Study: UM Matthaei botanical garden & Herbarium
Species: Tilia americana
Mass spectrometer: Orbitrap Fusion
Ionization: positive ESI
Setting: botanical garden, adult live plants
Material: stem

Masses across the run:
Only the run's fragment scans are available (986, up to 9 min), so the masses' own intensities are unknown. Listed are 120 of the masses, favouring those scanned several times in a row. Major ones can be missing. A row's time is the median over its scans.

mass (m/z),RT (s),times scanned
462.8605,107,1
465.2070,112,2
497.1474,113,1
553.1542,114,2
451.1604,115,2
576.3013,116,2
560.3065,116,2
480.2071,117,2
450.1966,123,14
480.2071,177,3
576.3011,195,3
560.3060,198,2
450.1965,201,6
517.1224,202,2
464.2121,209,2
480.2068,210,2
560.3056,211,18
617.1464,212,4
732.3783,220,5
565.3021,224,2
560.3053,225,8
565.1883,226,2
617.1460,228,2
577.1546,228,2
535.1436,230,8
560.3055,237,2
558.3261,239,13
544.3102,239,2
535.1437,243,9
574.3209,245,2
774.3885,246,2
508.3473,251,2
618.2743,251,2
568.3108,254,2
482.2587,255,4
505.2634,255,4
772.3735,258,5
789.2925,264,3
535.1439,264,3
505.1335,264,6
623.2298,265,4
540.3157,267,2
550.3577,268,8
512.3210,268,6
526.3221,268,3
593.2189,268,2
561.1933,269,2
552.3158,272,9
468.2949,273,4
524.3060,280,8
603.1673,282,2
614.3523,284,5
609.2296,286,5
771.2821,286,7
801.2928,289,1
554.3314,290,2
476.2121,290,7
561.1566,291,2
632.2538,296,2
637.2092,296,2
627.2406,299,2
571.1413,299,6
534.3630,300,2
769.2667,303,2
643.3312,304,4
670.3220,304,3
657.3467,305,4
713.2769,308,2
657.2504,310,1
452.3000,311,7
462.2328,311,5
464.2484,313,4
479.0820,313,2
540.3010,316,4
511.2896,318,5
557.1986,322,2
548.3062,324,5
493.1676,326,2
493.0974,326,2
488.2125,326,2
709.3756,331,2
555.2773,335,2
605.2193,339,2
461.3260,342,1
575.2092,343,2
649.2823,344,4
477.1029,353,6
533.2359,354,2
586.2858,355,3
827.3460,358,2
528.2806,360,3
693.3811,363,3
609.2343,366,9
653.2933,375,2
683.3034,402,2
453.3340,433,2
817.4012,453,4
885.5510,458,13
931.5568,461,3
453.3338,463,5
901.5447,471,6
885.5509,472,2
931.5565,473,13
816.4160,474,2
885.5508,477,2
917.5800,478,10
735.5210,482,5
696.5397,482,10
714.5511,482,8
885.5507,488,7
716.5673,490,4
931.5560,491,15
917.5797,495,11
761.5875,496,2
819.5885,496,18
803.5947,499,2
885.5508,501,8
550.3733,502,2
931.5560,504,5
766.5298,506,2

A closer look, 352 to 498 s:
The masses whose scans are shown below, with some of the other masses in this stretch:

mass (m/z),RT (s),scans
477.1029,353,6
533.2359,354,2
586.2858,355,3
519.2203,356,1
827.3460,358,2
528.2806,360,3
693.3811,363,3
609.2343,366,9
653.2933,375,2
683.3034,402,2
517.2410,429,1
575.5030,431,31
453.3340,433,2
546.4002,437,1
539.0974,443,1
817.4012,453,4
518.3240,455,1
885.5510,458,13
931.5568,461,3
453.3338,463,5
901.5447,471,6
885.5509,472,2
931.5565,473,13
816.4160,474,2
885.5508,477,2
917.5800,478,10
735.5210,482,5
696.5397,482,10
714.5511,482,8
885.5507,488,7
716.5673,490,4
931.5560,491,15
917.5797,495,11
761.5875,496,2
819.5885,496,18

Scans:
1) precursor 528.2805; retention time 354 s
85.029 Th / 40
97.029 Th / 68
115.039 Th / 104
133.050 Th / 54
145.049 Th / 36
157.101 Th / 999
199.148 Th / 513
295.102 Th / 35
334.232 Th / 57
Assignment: Likely formula C26H38O10 ([M+NH4]+, ion C26H42NO10+). Class: Prenol lipids.
Fragment ions: 199.148: C15H19+ | 157.101: C12H13+ | 133.050: C5H9O4+ | 115.039: C5H7O3+ | 97.029: C5H5O2+

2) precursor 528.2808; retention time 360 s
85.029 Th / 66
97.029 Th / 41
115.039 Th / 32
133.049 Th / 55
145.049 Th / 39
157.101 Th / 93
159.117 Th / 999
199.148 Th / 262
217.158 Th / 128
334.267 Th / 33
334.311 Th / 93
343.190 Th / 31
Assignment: Likely formula C26H38O10 ([M+NH4]+, ion C26H42NO10+).
Fragment ions: 334.311: C22H40NO+ | 217.158: C15H21O+ | 199.148: C15H19+ | 159.117: C12H15+ | 157.101: C12H13+ | 133.049: C5H9O4+ | 97.029: C5H5O2+ | 85.029: C4H5O2+

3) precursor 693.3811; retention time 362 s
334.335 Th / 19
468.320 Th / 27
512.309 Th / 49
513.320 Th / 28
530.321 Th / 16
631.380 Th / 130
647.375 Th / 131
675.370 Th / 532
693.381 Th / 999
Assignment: Likely formula C35H58O12 ([M+Na]+, ion C35H58NaO12+).
Fragment ions: 693.381: precursor | 675.370: C35H56NaO11+ (loss of H2O) | 647.375: C34H56NaO10+ (loss of CH2O2) | 631.380: C34H56NaO9+ (loss of CH2O3) | 513.320: C29H46NaO6+

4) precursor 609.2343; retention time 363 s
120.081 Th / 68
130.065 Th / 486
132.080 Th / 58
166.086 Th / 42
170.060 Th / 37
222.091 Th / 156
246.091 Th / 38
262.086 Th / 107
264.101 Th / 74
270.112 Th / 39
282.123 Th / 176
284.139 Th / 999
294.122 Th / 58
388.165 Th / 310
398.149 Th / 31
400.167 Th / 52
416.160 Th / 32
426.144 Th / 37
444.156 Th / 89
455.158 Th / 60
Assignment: By mass alone: 132.080 C9H10N+, 130.065 C9H8N+, 120.081 C8H10N+. Ranked ion formulas (unconfirmed): C34H33N4O7+, score 0.17.

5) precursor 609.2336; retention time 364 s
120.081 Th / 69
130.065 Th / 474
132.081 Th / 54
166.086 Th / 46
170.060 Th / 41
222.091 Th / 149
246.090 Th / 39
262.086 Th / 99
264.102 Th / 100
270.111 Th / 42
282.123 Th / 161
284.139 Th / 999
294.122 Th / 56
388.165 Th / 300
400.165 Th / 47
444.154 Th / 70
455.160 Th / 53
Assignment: By mass alone: 132.081 C9H10N+, 130.065 C9H8N+, 120.081 C8H10N+. Ranked ion formulas (unconfirmed): C34H33N4O7+, score 0.14.

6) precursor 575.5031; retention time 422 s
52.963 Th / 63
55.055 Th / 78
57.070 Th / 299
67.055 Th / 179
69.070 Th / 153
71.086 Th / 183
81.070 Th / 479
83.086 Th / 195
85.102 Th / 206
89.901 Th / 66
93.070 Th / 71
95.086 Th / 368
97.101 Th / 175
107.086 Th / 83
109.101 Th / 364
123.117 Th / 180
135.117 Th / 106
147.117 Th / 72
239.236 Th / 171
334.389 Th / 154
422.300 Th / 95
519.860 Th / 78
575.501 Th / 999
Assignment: Likely formula C37H68O5 ([M+H-H2O]+, ion C37H67O4+). Class: Glycerolipids.
Fragment ions: 575.501: precursor | 239.236: C16H31O+ | 147.117: C11H15+ | 135.117: C10H15+ | 123.117: C9H15+ | 109.101: C8H13+ | 107.086: C8H11+ | 97.101: C7H13+ | 95.086: C7H11+ | 93.070: C7H9+ | 85.102: C6H13+ | 83.086: C6H11+ | 81.070: C6H9+ | 71.086: C5H11+ | 69.070: C5H9+ | 67.055: C5H7+ | 57.070: C4H9+ | 55.055: C4H7+

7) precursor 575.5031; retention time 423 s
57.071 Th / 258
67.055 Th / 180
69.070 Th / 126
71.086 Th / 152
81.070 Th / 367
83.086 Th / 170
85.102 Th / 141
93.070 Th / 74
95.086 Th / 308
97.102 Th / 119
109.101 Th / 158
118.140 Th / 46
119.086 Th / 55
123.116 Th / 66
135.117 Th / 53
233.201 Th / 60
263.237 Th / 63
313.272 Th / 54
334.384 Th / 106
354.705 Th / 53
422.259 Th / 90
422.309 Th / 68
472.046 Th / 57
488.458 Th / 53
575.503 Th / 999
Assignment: Likely formula C37H68O5 ([M+H-H2O]+, ion C37H67O4+). Class: Glycerolipids.
Fragment ions: 575.503: precursor | 488.458: C33H60O2+• | 313.272: C19H37O3+ | 263.237: C18H31O+ | 135.117: C10H15+ | 123.116: C9H15+ | 119.086: C9H11+ | 109.101: C8H13+ | 97.102: C7H13+ | 95.086: C7H11+ | 93.070: C7H9+ | 85.102: C6H13+ | 83.086: C6H11+ | 81.070: C6H9+ | 71.086: C5H11+ | 69.070: C5H9+ | 67.055: C5H7+ | 57.071: C4H9+

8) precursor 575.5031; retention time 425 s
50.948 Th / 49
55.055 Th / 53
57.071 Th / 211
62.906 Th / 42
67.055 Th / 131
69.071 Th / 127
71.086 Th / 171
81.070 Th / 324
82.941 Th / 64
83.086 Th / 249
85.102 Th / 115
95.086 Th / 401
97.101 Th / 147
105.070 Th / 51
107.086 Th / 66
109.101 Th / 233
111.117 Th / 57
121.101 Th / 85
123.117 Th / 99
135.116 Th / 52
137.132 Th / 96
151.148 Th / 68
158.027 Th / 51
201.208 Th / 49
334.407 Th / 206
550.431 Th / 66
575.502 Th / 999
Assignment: Likely formula C37H68O5 ([M+H-H2O]+, ion C37H67O4+). Class: Glycerolipids.
Fragment ions: 575.502: precursor | 151.148: C11H19+ | 137.132: C10H17+ | 135.116: C10H15+ | 123.117: C9H15+ | 121.101: C9H13+ | 111.117: C8H15+ | 109.101: C8H13+ | 107.086: C8H11+ | 105.070: C8H9+ | 97.101: C7H13+ | 95.086: C7H11+ | 85.102: C6H13+ | 83.086: C6H11+ | 81.070: C6H9+ | 71.086: C5H11+ | 69.071: C5H9+ | 67.055: C5H7+ | 57.071: C4H9+ | 55.055: C4H7+

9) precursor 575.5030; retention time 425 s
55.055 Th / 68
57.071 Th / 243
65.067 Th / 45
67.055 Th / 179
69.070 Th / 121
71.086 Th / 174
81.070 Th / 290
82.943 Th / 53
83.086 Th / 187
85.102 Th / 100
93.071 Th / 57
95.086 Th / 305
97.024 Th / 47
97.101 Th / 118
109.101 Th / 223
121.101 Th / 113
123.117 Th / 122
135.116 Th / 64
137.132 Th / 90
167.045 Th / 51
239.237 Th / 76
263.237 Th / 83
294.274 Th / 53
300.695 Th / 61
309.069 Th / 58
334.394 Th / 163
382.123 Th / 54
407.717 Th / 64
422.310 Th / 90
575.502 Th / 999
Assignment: Likely formula C37H68O5 ([M+H-H2O]+, ion C37H67O4+). Class: Glycerolipids.
Fragment ions: 575.502: precursor | 263.237: C18H31O+ | 239.237: C16H31O+ | 137.132: C10H17+ | 123.117: C9H15+ | 121.101: C9H13+ | 109.101: C8H13+ | 97.101: C7H13+ | 95.086: C7H11+ | 93.071: C7H9+ | 85.102: C6H13+ | 83.086: C6H11+ | 81.070: C6H9+ | 71.086: C5H11+ | 69.070: C5H9+ | 67.055: C5H7+ | 57.071: C4H9+ | 55.055: C4H7+

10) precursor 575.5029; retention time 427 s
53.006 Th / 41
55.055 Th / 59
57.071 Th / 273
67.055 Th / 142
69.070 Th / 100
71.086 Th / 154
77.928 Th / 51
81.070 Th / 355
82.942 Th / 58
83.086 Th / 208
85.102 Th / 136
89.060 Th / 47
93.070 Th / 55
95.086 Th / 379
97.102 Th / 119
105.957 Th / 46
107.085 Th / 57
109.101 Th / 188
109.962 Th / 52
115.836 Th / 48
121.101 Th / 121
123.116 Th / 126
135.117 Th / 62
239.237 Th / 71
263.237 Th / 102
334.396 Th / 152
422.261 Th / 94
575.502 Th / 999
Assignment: Likely formula C37H68O5 ([M+H-H2O]+, ion C37H67O4+). Class: Glycerolipids.
Fragment ions: 575.502: precursor | 263.237: C18H31O+ | 239.237: C16H31O+ | 135.117: C10H15+ | 123.116: C9H15+ | 121.101: C9H13+ | 109.101: C8H13+ | 107.085: C8H11+ | 97.102: C7H13+ | 95.086: C7H11+ | 93.070: C7H9+ | 85.102: C6H13+ | 83.086: C6H11+ | 81.070: C6H9+ | 71.086: C5H11+ | 69.070: C5H9+ | 67.055: C5H7+ | 57.071: C4H9+ | 55.055: C4H7+

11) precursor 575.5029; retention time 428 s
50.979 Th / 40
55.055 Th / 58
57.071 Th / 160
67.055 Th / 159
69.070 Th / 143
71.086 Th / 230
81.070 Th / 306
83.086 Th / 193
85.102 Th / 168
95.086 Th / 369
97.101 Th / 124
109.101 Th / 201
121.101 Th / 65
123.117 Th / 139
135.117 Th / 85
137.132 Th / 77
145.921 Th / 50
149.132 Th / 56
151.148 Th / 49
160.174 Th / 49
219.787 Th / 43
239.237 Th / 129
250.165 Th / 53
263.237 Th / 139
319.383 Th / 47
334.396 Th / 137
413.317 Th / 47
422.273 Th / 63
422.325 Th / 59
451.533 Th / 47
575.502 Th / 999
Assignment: Likely formula C37H68O5 ([M+H-H2O]+, ion C37H67O4+). Class: Glycerolipids.
Fragment ions: 575.502: precursor | 263.237: C18H31O+ | 239.237: C16H31O+ | 151.148: C11H19+ | 149.132: C11H17+ | 137.132: C10H17+ | 135.117: C10H15+ | 123.117: C9H15+ | 121.101: C9H13+ | 109.101: C8H13+ | 97.101: C7H13+ | 95.086: C7H11+ | 85.102: C6H13+ | 83.086: C6H11+ | 81.070: C6H9+ | 71.086: C5H11+ | 69.070: C5H9+ | 67.055: C5H7+ | 57.071: C4H9+ | 55.055: C4H7+

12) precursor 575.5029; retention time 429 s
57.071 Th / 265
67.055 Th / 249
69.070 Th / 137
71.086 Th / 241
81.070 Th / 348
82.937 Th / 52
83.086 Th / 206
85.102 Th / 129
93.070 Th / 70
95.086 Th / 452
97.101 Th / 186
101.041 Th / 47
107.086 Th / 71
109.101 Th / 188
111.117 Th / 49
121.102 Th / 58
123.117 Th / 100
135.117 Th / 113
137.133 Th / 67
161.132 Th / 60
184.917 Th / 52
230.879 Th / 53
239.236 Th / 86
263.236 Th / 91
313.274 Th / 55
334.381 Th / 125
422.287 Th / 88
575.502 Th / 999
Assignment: Likely formula C37H68O5 ([M+H-H2O]+, ion C37H67O4+). Class: Glycerolipids.
Fragment ions: 575.502: precursor | 313.274: C19H37O3+ | 263.236: C18H31O+ | 239.236: C16H31O+ | 161.132: C12H17+ | 137.133: C10H17+ | 135.117: C10H15+ | 123.117: C9H15+ | 121.102: C9H13+ | 111.117: C8H15+ | 109.101: C8H13+ | 107.086: C8H11+ | 97.101: C7H13+ | 95.086: C7H11+ | 93.070: C7H9+ | 85.102: C6H13+ | 83.086: C6H11+ | 81.070: C6H9+ | 71.086: C5H11+ | 69.070: C5H9+ | 67.055: C5H7+ | 57.071: C4H9+

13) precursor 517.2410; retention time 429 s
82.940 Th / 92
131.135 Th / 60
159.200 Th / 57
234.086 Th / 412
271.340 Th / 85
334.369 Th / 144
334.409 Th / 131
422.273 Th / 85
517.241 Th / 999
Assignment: Ion formula C26H38NaO9+; adduct and structure open. Another ion of the same compound would help confirm this.

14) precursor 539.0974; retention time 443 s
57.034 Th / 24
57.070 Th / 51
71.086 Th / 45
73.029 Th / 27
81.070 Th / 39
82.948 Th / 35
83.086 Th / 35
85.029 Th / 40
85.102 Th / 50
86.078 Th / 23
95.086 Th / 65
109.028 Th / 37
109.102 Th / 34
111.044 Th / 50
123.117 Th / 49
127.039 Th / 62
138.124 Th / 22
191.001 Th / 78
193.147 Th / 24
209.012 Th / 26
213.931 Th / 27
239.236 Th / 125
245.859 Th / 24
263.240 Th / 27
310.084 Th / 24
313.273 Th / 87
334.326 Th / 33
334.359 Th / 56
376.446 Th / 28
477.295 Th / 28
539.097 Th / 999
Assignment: By mass alone: 123.117 C9H15+, 111.044 C6H7O2+, 109.102 C8H13+, 95.086 C7H11+, 85.102 C6H13+, 85.029 C4H5O2+, 83.086 C6H11+, 81.070 C6H9+, 71.086 C5H11+, 57.070 C4H9+, 57.034 C3H5O+.

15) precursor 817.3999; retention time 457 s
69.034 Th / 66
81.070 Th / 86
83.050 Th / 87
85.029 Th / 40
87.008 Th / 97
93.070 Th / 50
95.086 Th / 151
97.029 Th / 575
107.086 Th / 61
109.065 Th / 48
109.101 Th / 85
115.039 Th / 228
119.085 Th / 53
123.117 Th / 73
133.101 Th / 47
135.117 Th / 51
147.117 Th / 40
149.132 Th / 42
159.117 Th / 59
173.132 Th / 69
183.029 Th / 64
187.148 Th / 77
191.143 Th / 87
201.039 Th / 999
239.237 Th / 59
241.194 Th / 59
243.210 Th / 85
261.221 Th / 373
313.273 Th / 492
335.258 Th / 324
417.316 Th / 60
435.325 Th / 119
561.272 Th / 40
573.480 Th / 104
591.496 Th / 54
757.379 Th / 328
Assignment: Precursor loses C2H4O2 to 757.379. By mass alone: 173.132 C13H17+, 159.117 C12H15+, 135.117 C10H15+, 123.117 C9H15+, 119.085 C9H11+, 115.039 C5H7O3+, 109.101 C8H13+, 107.086 C8H11+, 97.029 C5H5O2+, 95.086 C7H11+, 87.008 C3H3O3+, 83.050 C5H7O+, 81.070 C6H9+, 69.034 C4H5O+.

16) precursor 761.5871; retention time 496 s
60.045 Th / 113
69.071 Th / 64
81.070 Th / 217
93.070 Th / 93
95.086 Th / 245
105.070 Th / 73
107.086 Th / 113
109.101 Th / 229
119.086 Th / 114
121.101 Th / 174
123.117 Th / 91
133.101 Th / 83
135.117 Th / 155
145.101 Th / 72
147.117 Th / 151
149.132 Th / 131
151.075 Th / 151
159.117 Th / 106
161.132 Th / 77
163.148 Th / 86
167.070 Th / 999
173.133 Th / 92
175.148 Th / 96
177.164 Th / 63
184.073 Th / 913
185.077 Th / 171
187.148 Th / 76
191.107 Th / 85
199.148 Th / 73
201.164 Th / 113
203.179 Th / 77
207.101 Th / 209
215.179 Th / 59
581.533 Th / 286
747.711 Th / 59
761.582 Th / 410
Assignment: A weak lead: PC 34:1, C42H82NO8P, [M+H]+. The selected precursor is its M+1 isotope peak.

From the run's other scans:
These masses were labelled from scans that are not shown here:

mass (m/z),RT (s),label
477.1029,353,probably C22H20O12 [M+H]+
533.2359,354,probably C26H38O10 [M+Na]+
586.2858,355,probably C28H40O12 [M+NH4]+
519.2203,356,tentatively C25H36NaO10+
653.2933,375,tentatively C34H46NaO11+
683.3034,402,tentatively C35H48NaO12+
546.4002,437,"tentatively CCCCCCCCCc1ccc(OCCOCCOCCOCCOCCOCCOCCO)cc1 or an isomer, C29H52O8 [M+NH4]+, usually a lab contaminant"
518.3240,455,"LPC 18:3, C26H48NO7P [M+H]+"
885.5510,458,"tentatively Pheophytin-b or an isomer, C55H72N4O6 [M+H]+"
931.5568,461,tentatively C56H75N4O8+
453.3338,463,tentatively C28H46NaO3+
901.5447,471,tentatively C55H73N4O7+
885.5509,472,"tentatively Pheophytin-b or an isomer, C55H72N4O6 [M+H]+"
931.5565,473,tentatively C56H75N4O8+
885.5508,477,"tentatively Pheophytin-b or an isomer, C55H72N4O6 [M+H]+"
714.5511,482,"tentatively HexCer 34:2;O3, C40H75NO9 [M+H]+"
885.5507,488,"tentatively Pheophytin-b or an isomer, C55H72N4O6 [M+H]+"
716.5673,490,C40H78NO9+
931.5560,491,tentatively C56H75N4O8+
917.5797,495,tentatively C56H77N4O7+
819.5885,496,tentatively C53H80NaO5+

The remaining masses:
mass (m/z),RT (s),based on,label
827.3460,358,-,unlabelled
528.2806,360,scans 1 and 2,probably C26H38O10 [M+NH4]+
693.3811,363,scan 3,probably C35H58O12 [M+Na]+
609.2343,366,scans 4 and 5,unlabelled
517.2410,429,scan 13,probably C26H38NaO9+
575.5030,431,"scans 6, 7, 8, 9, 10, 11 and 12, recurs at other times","probably C37H68O5 [M+H-H2O]+ (perhaps background, or a peak's tail)"
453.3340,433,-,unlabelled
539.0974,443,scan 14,unlabelled
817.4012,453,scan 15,unlabelled
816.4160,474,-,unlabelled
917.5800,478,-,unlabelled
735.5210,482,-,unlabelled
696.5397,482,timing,probably [M+H-H2O]+ of the molecule that gives 714.5511 (tentatively HexCer 34:2;O3)
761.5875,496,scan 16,perhaps an isotope peak of C42H83NO8P+

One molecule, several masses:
- At 482 s, 2 masses probably come from one molecule, tentatively HexCer 34:2;O3 (C40H75NO9): 714.5511 [M+H]+ and 696.5397 [M+H-H2O]+.